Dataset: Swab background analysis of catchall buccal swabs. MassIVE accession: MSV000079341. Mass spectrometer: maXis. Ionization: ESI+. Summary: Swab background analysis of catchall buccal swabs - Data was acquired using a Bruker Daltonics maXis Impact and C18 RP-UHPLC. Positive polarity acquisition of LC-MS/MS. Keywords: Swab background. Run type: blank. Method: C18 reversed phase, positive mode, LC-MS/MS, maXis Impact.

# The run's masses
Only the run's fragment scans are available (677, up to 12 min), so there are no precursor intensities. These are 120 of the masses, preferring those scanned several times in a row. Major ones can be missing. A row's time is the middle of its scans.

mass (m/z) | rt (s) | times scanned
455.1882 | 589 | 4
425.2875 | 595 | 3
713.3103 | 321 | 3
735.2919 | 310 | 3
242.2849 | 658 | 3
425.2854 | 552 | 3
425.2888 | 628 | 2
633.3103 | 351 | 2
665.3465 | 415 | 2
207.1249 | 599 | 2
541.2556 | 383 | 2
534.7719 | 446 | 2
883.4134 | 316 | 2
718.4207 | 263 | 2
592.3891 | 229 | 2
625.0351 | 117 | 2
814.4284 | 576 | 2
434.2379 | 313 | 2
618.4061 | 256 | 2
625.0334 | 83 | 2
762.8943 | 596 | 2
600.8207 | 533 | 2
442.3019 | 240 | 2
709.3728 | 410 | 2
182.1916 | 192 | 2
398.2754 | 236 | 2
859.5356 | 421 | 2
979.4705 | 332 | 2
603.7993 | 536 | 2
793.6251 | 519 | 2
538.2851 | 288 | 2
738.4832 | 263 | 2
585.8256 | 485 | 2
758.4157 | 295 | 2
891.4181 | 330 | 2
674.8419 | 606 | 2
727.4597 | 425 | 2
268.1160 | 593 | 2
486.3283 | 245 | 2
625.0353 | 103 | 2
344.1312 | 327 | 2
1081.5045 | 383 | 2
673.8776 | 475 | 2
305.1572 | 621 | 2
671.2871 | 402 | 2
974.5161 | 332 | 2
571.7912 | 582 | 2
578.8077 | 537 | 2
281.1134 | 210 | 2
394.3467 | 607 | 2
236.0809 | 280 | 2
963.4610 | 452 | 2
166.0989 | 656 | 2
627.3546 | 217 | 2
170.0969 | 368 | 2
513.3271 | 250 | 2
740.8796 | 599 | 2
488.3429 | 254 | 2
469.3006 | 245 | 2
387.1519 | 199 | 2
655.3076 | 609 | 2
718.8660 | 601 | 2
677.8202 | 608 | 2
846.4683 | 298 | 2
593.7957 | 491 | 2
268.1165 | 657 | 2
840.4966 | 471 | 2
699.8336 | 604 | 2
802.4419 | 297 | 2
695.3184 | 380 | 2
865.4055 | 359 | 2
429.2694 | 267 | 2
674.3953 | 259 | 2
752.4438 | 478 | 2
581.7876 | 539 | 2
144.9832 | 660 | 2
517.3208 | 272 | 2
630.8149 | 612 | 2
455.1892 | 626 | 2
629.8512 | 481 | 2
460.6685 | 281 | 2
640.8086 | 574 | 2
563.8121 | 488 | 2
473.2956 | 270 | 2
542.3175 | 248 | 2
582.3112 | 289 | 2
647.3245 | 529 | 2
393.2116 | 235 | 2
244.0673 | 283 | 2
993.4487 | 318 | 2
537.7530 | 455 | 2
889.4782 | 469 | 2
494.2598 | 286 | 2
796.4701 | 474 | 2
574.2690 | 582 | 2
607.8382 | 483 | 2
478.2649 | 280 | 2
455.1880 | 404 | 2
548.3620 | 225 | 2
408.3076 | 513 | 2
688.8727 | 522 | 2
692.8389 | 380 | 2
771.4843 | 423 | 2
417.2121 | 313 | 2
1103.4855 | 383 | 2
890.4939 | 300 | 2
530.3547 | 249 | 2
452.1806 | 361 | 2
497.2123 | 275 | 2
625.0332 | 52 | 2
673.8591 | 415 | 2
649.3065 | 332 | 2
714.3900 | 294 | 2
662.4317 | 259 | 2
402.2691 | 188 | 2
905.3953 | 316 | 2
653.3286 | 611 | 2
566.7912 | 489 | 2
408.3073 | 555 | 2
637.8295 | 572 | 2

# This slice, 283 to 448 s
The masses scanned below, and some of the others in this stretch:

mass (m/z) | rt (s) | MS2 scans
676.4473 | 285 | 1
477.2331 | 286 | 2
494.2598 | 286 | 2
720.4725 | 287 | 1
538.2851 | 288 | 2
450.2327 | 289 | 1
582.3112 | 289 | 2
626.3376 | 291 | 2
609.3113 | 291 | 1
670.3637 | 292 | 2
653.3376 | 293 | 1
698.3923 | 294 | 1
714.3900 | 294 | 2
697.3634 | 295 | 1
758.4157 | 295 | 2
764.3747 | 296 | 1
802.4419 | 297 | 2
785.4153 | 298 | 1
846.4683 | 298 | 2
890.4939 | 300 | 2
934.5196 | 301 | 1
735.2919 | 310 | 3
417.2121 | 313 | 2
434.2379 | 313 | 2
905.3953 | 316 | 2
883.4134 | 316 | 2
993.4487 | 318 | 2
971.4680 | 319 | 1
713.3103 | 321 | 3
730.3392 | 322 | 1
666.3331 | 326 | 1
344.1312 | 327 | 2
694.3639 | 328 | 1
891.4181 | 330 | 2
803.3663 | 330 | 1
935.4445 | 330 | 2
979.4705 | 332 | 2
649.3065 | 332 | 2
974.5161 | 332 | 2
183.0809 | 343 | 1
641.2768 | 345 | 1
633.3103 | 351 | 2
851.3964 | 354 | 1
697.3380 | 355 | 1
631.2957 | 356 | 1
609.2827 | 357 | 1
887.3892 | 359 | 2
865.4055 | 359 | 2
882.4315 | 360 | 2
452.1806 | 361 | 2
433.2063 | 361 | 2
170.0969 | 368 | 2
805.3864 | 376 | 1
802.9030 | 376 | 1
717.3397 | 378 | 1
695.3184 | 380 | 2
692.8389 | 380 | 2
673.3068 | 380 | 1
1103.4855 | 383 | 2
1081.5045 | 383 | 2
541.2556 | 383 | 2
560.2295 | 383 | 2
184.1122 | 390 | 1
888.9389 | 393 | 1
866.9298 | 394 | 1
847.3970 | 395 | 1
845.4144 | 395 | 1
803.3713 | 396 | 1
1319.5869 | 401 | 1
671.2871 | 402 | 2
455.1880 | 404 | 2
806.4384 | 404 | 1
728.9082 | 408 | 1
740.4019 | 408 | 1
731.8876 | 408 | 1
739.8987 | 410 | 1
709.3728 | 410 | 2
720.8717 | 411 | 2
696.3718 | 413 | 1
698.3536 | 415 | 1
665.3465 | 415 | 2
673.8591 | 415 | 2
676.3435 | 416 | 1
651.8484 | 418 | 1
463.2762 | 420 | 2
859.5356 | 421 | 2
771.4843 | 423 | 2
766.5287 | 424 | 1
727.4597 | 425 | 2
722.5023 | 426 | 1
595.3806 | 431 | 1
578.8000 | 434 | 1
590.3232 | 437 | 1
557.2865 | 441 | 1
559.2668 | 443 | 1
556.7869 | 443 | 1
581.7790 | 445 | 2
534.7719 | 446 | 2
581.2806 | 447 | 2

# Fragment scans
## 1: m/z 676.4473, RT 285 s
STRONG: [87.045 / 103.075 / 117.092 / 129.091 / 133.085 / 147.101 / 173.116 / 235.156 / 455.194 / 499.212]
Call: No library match. Formula: undetermined. By mass alone: 87.045 C4H7O2+.

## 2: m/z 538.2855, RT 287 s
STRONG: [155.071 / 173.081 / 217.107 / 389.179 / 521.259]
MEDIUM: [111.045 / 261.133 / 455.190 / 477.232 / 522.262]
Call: Ion C24H44NO12+, likely [M+NH4]+ of C24H40O12; structure open. Estimated probability 0.86. Class: Carboxylic acids and derivatives.
Peaks:
- 111.045 C6H7O2+
- 155.071 C8H11O3+
- 173.081 C8H13O4+
- 217.107 C10H17O5+
- 261.133 C12H21O6+
- 389.179 C18H29O9+
- 477.232 C22H37O11+
- 521.259 C24H41O12+

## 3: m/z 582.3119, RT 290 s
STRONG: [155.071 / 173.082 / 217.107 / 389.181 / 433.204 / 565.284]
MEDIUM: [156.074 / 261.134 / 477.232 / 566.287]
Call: Ion formula probably C26H48NO13+. Estimated probability 0.54.
Peaks:
- 155.071 C8H11O3+
- 173.082 C8H13O4+
- 217.107 C10H17O5+
- 261.134 C12H21O6+
- 389.181 C18H29O9+
- 433.204 C20H33O10+
- 477.232 C22H37O11+
- 565.284 C26H45O13+

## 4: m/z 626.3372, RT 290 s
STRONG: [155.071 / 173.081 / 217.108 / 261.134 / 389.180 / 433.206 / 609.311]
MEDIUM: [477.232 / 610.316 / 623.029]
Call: Ion C28H52NO14+, likely [M+NH4]+ of C28H48O14; structure open. Estimated probability 0.92. Class: Carboxylic acids and derivatives.
Peaks:
- 155.071 C8H11O3+
- 173.081 C8H13O4+
- 217.108 C10H17O5+
- 261.134 C12H21O6+
- 389.180 C18H29O9+
- 433.206 C20H33O10+
- 477.232 C22H37O11+
- 609.311 C28H49O14+

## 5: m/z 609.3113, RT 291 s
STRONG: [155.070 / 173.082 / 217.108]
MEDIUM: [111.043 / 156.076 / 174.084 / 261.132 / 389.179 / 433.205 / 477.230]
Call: Comes out with scan 4, and the two masses fit one molecule, C28H48O14, as [M+NH4]+ there and [M+H]+ here. So this ion is probably C28H49O14+.
Peaks:
- 111.043 C6H7O2+
- 155.070 C8H11O3+
- 173.082 C8H13O4+
- 217.108 C10H17O5+
- 261.132 C12H21O6+
- 389.179 C18H29O9+
- 433.205 C20H33O10+
- 477.230 C22H37O11+

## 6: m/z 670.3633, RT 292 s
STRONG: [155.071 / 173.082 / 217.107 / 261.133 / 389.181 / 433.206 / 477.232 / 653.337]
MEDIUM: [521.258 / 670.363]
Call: Ion C30H56NO15+, likely [M+NH4]+ of C30H52O15; structure open. Estimated probability 0.92. Class: Carboxylic acids and derivatives.
Peaks:
- 155.071 C8H11O3+
- 173.082 C8H13O4+
- 217.107 C10H17O5+
- 261.133 C12H21O6+
- 389.181 C18H29O9+
- 433.206 C20H33O10+
- 477.232 C22H37O11+
- 521.258 C24H41O12+
- 653.337 C30H53O15+
- 670.363 C30H56NO15+ precursor

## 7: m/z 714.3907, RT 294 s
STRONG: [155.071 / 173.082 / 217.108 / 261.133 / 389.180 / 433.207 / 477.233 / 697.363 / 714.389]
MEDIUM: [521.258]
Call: Ion C32H60NO16+, likely [M+NH4]+ of C32H56O16; structure open. Estimated probability 0.89.
Peaks:
- 155.071 C8H11O3+
- 173.082 C8H13O4+
- 217.108 C10H17O5+
- 261.133 C12H21O6+
- 389.180 C18H29O9+
- 433.207 C20H33O10+
- 477.233 C22H37O11+
- 521.258 C24H41O12+
- 697.363 C32H57O16+
- 714.389 C32H60NO16+ precursor

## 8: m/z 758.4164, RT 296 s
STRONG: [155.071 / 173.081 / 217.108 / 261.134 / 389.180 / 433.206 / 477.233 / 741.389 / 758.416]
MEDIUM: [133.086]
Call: Ion formula probably C34H64NO17+. Estimated probability 0.60.
Peaks:
- 133.086 C6H13O3+
- 155.071 C8H11O3+
- 173.081 C8H13O4+
- 217.108 C10H17O5+
- 261.134 C12H21O6+
- 389.180 C18H29O9+
- 433.206 C20H33O10+
- 477.233 C22H37O11+
- 741.389 C34H61O17+
- 758.416 C34H64NO17+ precursor

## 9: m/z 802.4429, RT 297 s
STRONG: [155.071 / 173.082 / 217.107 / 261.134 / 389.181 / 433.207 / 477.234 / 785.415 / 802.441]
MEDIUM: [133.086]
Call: Ion formula probably C36H68NO18+. Estimated probability 0.81.
Peaks:
- 133.086 C6H13O3+
- 155.071 C8H11O3+
- 173.082 C8H13O4+
- 217.107 C10H17O5+
- 261.134 C12H21O6+
- 389.181 C18H29O9+
- 433.207 C20H33O10+
- 477.234 C22H37O11+
- 785.415 C36H65O18+
- 802.441 C36H68NO18+ precursor

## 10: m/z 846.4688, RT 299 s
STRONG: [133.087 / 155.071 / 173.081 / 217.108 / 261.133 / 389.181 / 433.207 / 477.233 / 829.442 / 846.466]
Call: Ion formula probably C38H72NO19+. Estimated probability 0.53.
Peaks:
- 133.087 C6H13O3+
- 155.071 C8H11O3+
- 173.081 C8H13O4+
- 217.108 C10H17O5+
- 261.133 C12H21O6+
- 389.181 C18H29O9+
- 433.207 C20H33O10+
- 477.233 C22H37O11+
- 829.442 C38H69O19+
- 846.466 C38H72NO19+ precursor

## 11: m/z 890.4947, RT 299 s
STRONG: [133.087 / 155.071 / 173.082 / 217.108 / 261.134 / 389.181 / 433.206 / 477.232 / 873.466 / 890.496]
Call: Ion formula probably C40H76NO20+. Estimated probability 0.85.
Peaks:
- 133.087 C6H13O3+
- 155.071 C8H11O3+
- 173.082 C8H13O4+
- 217.108 C10H17O5+
- 261.134 C12H21O6+
- 389.181 C18H29O9+
- 873.466 C40H73O20+
- 890.496 C40H76NO20+ precursor

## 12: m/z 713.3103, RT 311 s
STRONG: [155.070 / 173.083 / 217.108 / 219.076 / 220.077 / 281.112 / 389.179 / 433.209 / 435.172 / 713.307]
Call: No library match. Formula: undetermined.

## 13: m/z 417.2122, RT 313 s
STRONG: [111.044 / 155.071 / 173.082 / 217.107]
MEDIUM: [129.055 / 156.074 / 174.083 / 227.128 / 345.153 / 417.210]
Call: Ion C20H33O9+, likely [M+H]+ of C20H32O9; structure open. Estimated probability 0.73.
Peaks:
- 111.044 C6H7O2+
- 129.055 C6H9O3+
- 155.071 C8H11O3+
- 173.082 C8H13O4+
- 217.107 C10H17O5+
- 227.128 C12H19O4+
- 345.153 C16H25O8+
- 417.210 C20H33O9+ precursor
Possible structures for C20H32O9 [M+H]+ (probability):
- O=C1CCCCC(=O)OCCOCCOC(=O)CCCCC(=O)OCCCCO1 (in silico): 12%
- CC1CCOC(=O)CCCCC(=O)OCCOCCOC(=O)CCCCC(=O)O1 (in silico): 3%
- other: 85%

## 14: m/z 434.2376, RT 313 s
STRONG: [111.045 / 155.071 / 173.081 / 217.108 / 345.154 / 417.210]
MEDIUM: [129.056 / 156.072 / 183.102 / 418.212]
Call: Comes out with scan 13, and the two masses fit one molecule, C20H32O9, as [M+H]+ there and [M+NH4]+ here. So this ion is probably C20H36NO9+.
Peaks:
- 111.045 C6H7O2+
- 129.056 C6H9O3+
- 155.071 C8H11O3+
- 173.081 C8H13O4+
- 183.102 C10H15O3+
- 217.108 C10H17O5+
- 345.154 C16H25O8+
- 417.210 C20H33O9+
Possible structures for C20H32O9 [M+NH4]+ (probability):
- O=C1CCCCC(=O)OCCOCCOC(=O)CCCCC(=O)OCCCCO1 (in silico): 15%
- other: 85%

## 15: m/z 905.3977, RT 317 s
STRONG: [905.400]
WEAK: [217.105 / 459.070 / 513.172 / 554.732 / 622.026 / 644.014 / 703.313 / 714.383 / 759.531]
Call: Ion formula probably C40H66NaO21+. Another ion of the same compound would help confirm this.

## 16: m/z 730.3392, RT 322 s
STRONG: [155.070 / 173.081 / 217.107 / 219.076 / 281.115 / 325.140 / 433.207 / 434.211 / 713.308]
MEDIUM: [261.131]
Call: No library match. Tentative formulas, best first: C45H48NO8+, score 0.11; C38H52NO13+, score 0.09.

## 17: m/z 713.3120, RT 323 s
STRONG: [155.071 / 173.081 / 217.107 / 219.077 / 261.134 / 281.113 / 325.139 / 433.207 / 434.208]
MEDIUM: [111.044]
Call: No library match. Formula: undetermined.

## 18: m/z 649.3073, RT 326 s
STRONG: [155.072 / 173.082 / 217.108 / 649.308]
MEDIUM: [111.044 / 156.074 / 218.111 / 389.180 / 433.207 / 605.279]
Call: Ion formula probably C30H49O15+. Estimated probability 0.66.
Peaks:
- 111.044 C6H7O2+
- 155.072 C8H11O3+
- 173.082 C8H13O4+
- 217.108 C10H17O5+
- 389.180 C18H29O9+
- 433.207 C20H33O10+
- 605.279 C28H45O14+
- 649.308 C30H49O15+ precursor
Possible structures for C30H48O15 [M+H]+ (probability):
- O=C1CCCCC(=O)OCCOCCOC(=O)CCCCC(=O)OCCOCCOC(=O)CCCCC(=O)OCCOCCO1 (in silico): 22%
- other: 78%

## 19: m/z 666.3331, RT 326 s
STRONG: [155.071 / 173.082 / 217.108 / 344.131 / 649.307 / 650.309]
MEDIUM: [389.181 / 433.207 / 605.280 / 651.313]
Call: The ion is C30H52NO15+. Estimated probability 0.96. Class: Carboxylic acids and derivatives.
Peaks:
- 155.071 C8H11O3+
- 173.082 C8H13O4+
- 217.108 C10H17O5+
- 389.181 C18H29O9+
- 433.207 C20H33O10+
- 605.280 C28H45O14+
- 649.307 C30H49O15+

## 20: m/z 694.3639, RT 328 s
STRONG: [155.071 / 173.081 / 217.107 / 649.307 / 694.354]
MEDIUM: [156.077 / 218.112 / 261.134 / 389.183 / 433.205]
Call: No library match. Tentative formulas, best first: C32H56NO15+, score 0.32. Precursor loses C2H7N to 649.307.

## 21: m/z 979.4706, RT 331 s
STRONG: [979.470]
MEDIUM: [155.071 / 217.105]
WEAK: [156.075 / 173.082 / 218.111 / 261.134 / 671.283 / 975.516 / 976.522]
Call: Ion formula probably C44H76NaO22+. Another ion of the same compound would help confirm this. Estimated probability 0.72.
Peaks:
- 155.071 C8H11O3+
- 173.082 C8H13O4+
- 979.470 C44H76NaO22+ precursor

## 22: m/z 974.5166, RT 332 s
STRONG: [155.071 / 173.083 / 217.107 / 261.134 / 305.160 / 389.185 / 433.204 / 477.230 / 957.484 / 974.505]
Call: Ion formula probably C44H80NO22+. This scan alone may not settle the call. Estimated probability 0.78.
Peaks:
- 155.071 C8H11O3+
- 173.083 C8H13O4+
- 217.107 C10H17O5+
- 261.134 C12H21O6+
- 305.160 C14H25O7+
- 957.484 C44H77O22+

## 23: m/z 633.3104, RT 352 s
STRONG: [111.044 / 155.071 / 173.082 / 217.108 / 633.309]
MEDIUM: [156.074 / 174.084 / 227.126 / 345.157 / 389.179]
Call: Ion formula probably C30H49O14+. Estimated probability 0.69.
Peaks:
- 111.044 C6H7O2+
- 155.071 C8H11O3+
- 173.082 C8H13O4+
- 217.108 C10H17O5+
- 227.126 C12H19O4+
- 345.157 C16H25O8+
- 389.179 C18H29O9+
- 633.309 C30H49O14+ precursor

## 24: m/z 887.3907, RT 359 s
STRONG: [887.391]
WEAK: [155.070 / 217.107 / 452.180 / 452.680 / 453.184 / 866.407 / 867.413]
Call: Tentatively 1,4,7,14,17,20-hexaoxacyclohexacosane-8,13,21,26-tetrone, O=C1CCCCC(=O)OCCOCCOC(=O)CCCCC(=O)OCCOCCO1 (C20H32O10, [2M+Na]+). Estimated probability 0.61. Class: Carboxylic acids and derivatives. Another ion of the same compound would help confirm this.
Peaks:
- 155.070 C8H11O3+
- 887.391 C40H64NaO20+ precursor

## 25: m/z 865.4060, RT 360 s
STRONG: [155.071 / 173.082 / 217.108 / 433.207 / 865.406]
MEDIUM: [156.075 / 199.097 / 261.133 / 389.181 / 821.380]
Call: Appears at about the same time as scan 24, and together they fit one molecule, C20H32O10, as [2M+Na]+ there and [2M+H]+ here. That would make the ion C40H65O20+.
Peaks:
- 155.071 C8H11O3+
- 173.082 C8H13O4+
- 199.097 C10H15O4+
- 217.108 C10H17O5+
- 261.133 C12H21O6+
- 389.181 C18H29O9+
- 433.207 C20H33O10+
- 821.380 C38H61O19+
- 865.406 C40H65O20+ precursor
Possible structures for C40H64O20 [M+H]+ (probability):
- O=C1CCCCC(=O)OCCOCCOC(=O)CCCCC(=O)OCCOCCOC(=O)CCCCC(=O)OCCOCCOC(=O)CCCCC(=O)OCCOCCO1 (in silico): 20%
- other: 80%

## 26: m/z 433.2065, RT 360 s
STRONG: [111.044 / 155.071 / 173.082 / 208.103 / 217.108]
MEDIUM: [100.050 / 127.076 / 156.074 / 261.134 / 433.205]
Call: [M+H]+ of C20H32O10; a weak lead is 1,4,7,14,17,20-hexaoxacyclohexacosane-8,13,21,26-tetrone, O=C1CCCCC(=O)OCCOCCOC(=O)CCCCC(=O)OCCOCCO1 or something close to it. Estimated probability 0.52.
Peaks:
- 111.044 C6H7O2+
- 127.076 C7H11O2+
- 155.071 C8H11O3+
- 173.082 C8H13O4+
- 217.108 C10H17O5+
- 261.134 C12H21O6+
- 433.205 C20H33O10+ precursor
Possible structures for C20H32O10 [M+H]+ (probability):
- 1,4,7,14,17,20-hexaoxacyclohexacosane-8,13,21,26-tetrone, O=C1CCCCC(=O)OCCOCCOC(=O)CCCCC(=O)OCCOCCO1: 37%
- other: 63%

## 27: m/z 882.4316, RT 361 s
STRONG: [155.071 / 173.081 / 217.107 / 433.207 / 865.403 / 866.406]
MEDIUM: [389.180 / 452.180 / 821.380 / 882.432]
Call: Appears at about the same time as scan 24, and together they fit one molecule, C20H32O10, as [2M+Na]+ there and [2M+NH4]+ here. So this ion is probably C40H68NO20+.
Peaks:
- 155.071 C8H11O3+
- 173.081 C8H13O4+
- 217.107 C10H17O5+
- 389.180 C18H29O9+
- 452.180 C18H30NO12+
- 821.380 C38H61O19+
- 865.403 C40H65O20+
- 866.406 C39H64NO20+
- 882.432 C40H68NO20+ precursor

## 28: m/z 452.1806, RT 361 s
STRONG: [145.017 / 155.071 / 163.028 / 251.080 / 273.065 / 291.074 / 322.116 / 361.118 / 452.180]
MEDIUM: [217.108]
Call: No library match. Tentative formulas, best first: C24H26N3O6+, score 0.17. Precursor loses C3H9NO2 to 361.118.

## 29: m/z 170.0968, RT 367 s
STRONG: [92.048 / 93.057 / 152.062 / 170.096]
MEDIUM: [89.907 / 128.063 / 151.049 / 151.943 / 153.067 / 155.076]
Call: The ion is C12H12N+. This scan alone may not settle the call. Estimated probability 0.90.
Peaks:
- 92.048 C6H6N+
- 170.096 C12H12N+ precursor

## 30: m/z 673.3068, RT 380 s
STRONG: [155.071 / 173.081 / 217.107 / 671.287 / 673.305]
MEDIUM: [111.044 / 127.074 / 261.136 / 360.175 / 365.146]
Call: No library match. Tentative formulas, best first: C32H49O15+, score 0.19.

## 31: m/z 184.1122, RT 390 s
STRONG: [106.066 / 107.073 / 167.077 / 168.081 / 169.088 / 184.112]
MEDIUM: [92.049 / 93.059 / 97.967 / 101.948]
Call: Ion C13H14N+, likely [M+H]+ of C13H13N; structure open. Estimated probability 0.98.
Peaks:
- 92.049 C6H6N+
- 106.066 C7H8N+
- 168.081 C12H10N+
- 184.112 C13H14N+ precursor
Possible structures (probability):
- 3-Methyl-N-phenylaniline, Cc1cccc(Nc2ccccc2)c1 as [M+H]+: 31%
- 4-methyl-N-phenylaniline, Cc1ccc(Nc2ccccc2)cc1 as [M+H]+: 13%
- 3,5-dimethyl-1-phenylpyridin-1-ium, Cc1cc(C)c[n+](-c2ccccc2)c1 as [M]+: 11%
- other: 45%

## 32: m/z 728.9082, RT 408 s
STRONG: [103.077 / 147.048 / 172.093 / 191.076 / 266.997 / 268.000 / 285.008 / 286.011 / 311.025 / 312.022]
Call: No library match. Formula: undetermined. By mass alone: 103.077 C5H11O2+.

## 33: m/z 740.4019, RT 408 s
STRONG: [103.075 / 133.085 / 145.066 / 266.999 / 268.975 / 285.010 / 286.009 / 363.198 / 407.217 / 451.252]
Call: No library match. Tentative formulas, best first: C38H62NO11S+, score 0.14.

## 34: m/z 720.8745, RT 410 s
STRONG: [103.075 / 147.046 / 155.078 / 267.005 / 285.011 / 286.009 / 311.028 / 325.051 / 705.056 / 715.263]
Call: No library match. Formula: undetermined.

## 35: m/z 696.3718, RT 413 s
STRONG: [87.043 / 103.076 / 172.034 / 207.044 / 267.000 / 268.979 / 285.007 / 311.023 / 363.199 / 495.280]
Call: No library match. Tentative formulas, best first: C39H54NO10+, score 0.15. By mass alone: 87.043 C4H7O2+.

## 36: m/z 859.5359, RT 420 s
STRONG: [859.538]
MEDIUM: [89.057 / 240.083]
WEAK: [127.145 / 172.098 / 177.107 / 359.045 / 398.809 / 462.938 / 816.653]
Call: Ion formula probably C43H80NaO15+. Another ion of the same compound would help confirm this.

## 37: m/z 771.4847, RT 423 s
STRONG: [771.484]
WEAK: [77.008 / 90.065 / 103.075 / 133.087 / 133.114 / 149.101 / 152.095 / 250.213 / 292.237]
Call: Ion formula probably C39H72NaO13+. Another ion of the same compound would help confirm this.

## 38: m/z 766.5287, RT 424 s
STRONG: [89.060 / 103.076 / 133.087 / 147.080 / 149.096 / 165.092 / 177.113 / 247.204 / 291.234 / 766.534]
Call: Tentatively CCCCCCCCCc1ccc(OCCOCCOCCOCCOCCOCCOCCOCCOCCOCCOCCOCCO)cc1 (C39H72O13, [M+NH4]+). Estimated probability 0.54.
Peaks:
- 89.060 C4H9O2+
- 103.076 C5H11O2+
- 133.087 C6H13O3+
- 147.080 C10H11O+
- 149.096 C10H13O+
- 165.092 C10H13O2+
- 177.113 C8H17O4+
- 247.204 C17H27O+
- 291.234 C19H31O2+
- 766.534 C39H76NO13+ precursor
Possible structures for C39H72O13 [M+NH4]+ (probability):
- CCCCCCCCCc1ccc(OCCOCCOCCOCCOCCOCCOCCOCCOCCOCCOCCOCCO)cc1: 54%
- other: 46%

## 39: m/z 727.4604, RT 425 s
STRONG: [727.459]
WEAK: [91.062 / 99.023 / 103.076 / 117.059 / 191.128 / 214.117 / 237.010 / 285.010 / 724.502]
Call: The ion is C37H68NaO12+. Another ion of the same compound would help confirm this.

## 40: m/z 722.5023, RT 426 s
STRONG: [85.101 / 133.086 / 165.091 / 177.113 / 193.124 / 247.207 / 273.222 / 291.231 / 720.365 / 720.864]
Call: Likely CCCCCCCCCc1ccc(OCCOCCOCCOCCOCCOCCOCCOCCOCCOCCOCCO)cc1 (C37H68O12, [M+NH4]+). Estimated probability 0.71. Class: Phenol ethers.
Peaks:
- 85.101 C6H13+
- 133.086 C6H13O3+
- 165.091 C10H13O2+
- 177.113 C8H17O4+
- 193.124 C12H17O2+
- 247.207 C17H27O+
- 273.222 C19H29O+
- 291.231 C19H31O2+
Possible structures for C37H68O12 [M+NH4]+ (probability):
- CCCCCCCCCc1ccc(OCCOCCOCCOCCOCCOCCOCCOCCOCCOCCOCCO)cc1: 71%
- other: 29%

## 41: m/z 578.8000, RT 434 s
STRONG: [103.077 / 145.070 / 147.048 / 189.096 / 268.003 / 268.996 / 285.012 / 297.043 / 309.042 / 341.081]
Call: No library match. Formula: undetermined. By mass alone: 103.077 C5H11O2+.

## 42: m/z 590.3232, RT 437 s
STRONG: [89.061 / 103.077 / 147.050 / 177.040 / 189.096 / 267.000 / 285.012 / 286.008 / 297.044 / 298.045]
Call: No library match. Formula: undetermined. By mass alone: 103.077 C5H11O2+, 89.061 C4H9O2+.

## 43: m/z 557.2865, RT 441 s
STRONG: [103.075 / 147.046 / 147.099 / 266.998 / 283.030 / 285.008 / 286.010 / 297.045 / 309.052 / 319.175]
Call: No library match. Formula: undetermined.

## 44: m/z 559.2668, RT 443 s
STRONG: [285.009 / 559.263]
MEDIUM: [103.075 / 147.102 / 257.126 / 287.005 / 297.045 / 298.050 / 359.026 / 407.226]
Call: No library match. Tentative formulas, best first: C27H44O10P+, score 0.20.

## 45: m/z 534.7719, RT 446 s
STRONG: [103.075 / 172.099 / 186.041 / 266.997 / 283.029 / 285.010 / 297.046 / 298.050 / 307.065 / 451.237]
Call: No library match. Formula: undetermined.

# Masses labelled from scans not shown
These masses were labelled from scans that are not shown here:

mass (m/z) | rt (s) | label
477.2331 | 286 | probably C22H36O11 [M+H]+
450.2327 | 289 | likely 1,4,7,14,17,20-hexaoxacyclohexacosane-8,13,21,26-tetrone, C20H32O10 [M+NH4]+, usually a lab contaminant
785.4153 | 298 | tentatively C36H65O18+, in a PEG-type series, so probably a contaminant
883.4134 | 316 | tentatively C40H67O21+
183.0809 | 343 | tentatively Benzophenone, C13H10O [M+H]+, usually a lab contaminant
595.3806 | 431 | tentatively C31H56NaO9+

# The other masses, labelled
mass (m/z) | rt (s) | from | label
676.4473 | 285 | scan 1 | unlabelled
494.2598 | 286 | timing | probably [M+NH4]+ of the molecule that gives 477.2331 (C22H36O11)
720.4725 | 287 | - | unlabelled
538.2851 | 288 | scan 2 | probably C24H40O12 [M+NH4]+, in a PEG-type series, so probably a contaminant
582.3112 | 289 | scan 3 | tentatively C26H48NO13+, in a PEG-type series, so probably a contaminant
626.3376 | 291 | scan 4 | probably C28H48O14 [M+NH4]+, in a PEG-type series, so probably a contaminant
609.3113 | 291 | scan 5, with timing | probably [M+H]+ of the molecule that gives 626.3376 (C28H48O14), in a PEG-type series, so probably a contaminant
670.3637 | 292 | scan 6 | probably C30H52O15 [M+NH4]+, in a PEG-type series, so probably a contaminant
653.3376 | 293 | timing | probably [M+H]+ of the molecule that gives 670.3637 (C30H52O15), in a PEG-type series, so probably a contaminant
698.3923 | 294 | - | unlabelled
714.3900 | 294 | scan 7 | probably C32H56O16 [M+NH4]+, in a PEG-type series, so probably a contaminant
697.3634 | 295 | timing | probably [M+H]+ of the molecule that gives 714.3900 (C32H56O16), in a PEG-type series, so probably a contaminant
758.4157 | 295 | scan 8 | tentatively C34H64NO17+, in a PEG-type series, so probably a contaminant
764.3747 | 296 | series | probably a PEG-type polymer or detergent, one of a series 44.026 Da apart in neutral mass
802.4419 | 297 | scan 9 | tentatively C36H68NO18+, in a PEG-type series, so probably a contaminant
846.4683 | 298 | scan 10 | tentatively C38H72NO19+, in a PEG-type series, so probably a contaminant
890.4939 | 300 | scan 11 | tentatively C40H76NO20+, in a PEG-type series, so probably a contaminant
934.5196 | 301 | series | probably a PEG-type polymer or detergent, one of a series 44.026 Da apart in neutral mass
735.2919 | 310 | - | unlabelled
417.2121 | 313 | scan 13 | probably C20H32O9 [M+H]+
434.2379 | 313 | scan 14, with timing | probably [M+NH4]+ of the molecule that gives 417.2121 (C20H32O9)
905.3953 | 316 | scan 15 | tentatively C40H66NaO21+
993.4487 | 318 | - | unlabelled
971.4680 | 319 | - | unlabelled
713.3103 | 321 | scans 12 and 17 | unlabelled
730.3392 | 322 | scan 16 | unlabelled
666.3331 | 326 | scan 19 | C30H52NO15+
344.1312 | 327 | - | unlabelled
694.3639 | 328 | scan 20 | unlabelled
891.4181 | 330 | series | probably a PEG-type polymer or detergent, one of a series 44.026 Da apart in neutral mass
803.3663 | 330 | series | probably a PEG-type polymer or detergent, one of a series 44.026 Da apart in neutral mass
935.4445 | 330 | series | probably a PEG-type polymer or detergent, one of a series 44.026 Da apart in neutral mass
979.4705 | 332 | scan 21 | tentatively C44H76NaO22+, in a PEG-type series, so probably a contaminant
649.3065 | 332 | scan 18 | tentatively C30H49O15+
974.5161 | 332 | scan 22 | tentatively C44H80NO22+
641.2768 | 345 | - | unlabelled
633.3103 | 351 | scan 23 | tentatively C30H49O14+
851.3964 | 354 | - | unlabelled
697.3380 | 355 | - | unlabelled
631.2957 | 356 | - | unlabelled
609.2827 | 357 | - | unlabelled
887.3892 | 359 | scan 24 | tentatively 1,4,7,14,17,20-hexaoxacyclohexacosane-8,13,21,26-tetrone, C20H32O10 [2M+Na]+, usually a lab contaminant
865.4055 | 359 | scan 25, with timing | probably [2M+H]+ of the molecule that gives 433.2063 (C20H32O10), usually a lab contaminant
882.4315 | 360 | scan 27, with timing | probably [2M+NH4]+ of the molecule that gives 433.2063 (C20H32O10), usually a lab contaminant
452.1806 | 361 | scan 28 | unlabelled
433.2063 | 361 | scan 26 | tentatively 1,4,7,14,17,20-hexaoxacyclohexacosane-8,13,21,26-tetrone or an isomer, C20H32O10 [M+H]+, usually a lab contaminant
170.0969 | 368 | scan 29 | probably C12H12N+
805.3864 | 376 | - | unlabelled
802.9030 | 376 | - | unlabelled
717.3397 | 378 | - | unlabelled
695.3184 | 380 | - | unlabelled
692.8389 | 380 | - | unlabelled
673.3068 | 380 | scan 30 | unlabelled
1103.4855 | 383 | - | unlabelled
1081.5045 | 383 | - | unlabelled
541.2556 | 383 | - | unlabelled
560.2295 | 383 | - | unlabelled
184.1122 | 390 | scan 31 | probably C13H13N [M+H]+
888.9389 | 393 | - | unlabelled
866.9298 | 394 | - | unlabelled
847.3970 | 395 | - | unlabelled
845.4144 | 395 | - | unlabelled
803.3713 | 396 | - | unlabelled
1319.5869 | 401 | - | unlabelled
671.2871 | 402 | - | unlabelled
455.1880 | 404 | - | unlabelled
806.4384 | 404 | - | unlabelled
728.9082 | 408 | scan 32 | unlabelled
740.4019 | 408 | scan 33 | unlabelled
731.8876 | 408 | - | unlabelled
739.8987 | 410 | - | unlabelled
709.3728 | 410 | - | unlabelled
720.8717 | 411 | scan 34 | unlabelled
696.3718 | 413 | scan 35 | unlabelled
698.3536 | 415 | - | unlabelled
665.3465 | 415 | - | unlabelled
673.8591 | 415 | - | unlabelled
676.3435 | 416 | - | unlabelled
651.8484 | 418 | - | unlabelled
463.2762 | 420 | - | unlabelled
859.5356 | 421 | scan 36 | tentatively C43H80NaO15+, in a PEG-type series, so probably a contaminant
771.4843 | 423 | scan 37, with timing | probably [M+Na]+ of the molecule that gives 766.5287 (C39H72O13), usually a lab contaminant
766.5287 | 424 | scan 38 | tentatively CCCCCCCCCc1ccc(OCCOCCOCCOCCOCCOCCOCCOCCOCCOCCOCCOCCO)cc1, C39H72O13 [M+NH4]+, usually a lab contaminant
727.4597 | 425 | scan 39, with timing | probably [M+Na]+ of the molecule that gives 722.5023 (C37H68O12), usually a lab contaminant
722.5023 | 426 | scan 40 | likely CCCCCCCCCc1ccc(OCCOCCOCCOCCOCCOCCOCCOCCOCCOCCOCCO)cc1, C37H68O12 [M+NH4]+, usually a lab contaminant
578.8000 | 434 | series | probably a PEG-type polymer or detergent, one of a series 44.026 Da apart in neutral mass
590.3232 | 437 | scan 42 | unlabelled
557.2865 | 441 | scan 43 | unlabelled
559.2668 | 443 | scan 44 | unlabelled
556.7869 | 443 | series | probably a PEG-type polymer or detergent, one of a series 44.026 Da apart in neutral mass
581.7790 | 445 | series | probably a PEG-type polymer or detergent, one of a series 44.026 Da apart in neutral mass
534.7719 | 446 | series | probably a PEG-type polymer or detergent, one of a series 44.026 Da apart in neutral mass
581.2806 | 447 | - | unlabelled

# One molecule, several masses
- At 286 s, 2 masses probably come from one molecule, C22H36O11: 477.2331 [M+H]+ and 494.2598 [M+NH4]+.
- At 291 s, 2 masses probably come from one molecule, C28H48O14, in a PEG-type series, so probably a contaminant: 626.3376 [M+NH4]+ and 609.3113 [M+H]+.
- At 292 s, 2 masses probably come from one molecule, C30H52O15, in a PEG-type series, so probably a contaminant: 670.3637 [M+NH4]+ and 653.3376 [M+H]+.
- At 294 s, 2 masses probably come from one molecule, C32H56O16, in a PEG-type series, so probably a contaminant: 714.3900 [M+NH4]+ and 697.3634 [M+H]+.
- At 313 s, 2 masses probably come from one molecule, C20H32O9: 417.2121 [M+H]+ and 434.2379 [M+NH4]+.
- At 361 s, 3 masses probably come from one molecule, tentatively 1,4,7,14,17,20-hexaoxacyclohexacosane-8,13,21,26-tetrone or an isomer (C20H32O10), usually a lab contaminant: 433.2063 [M+H]+, 865.4055 [2M+H]+ and 882.4315 [2M+NH4]+.
- At 424 s, 2 masses probably come from one molecule, tentatively CCCCCCCCCc1ccc(OCCOCCOCCOCCOCCOCCOCCOCCOCCOCCOCCOCCO)cc1 (C39H72O13), usually a lab contaminant: 766.5287 [M+NH4]+ and 771.4843 [M+Na]+.
- At 426 s, 2 masses probably come from one molecule, likely CCCCCCCCCc1ccc(OCCOCCOCCOCCOCCOCCOCCOCCOCCOCCOCCO)cc1 (C37H68O12), usually a lab contaminant: 722.5023 [M+NH4]+ and 727.4597 [M+Na]+.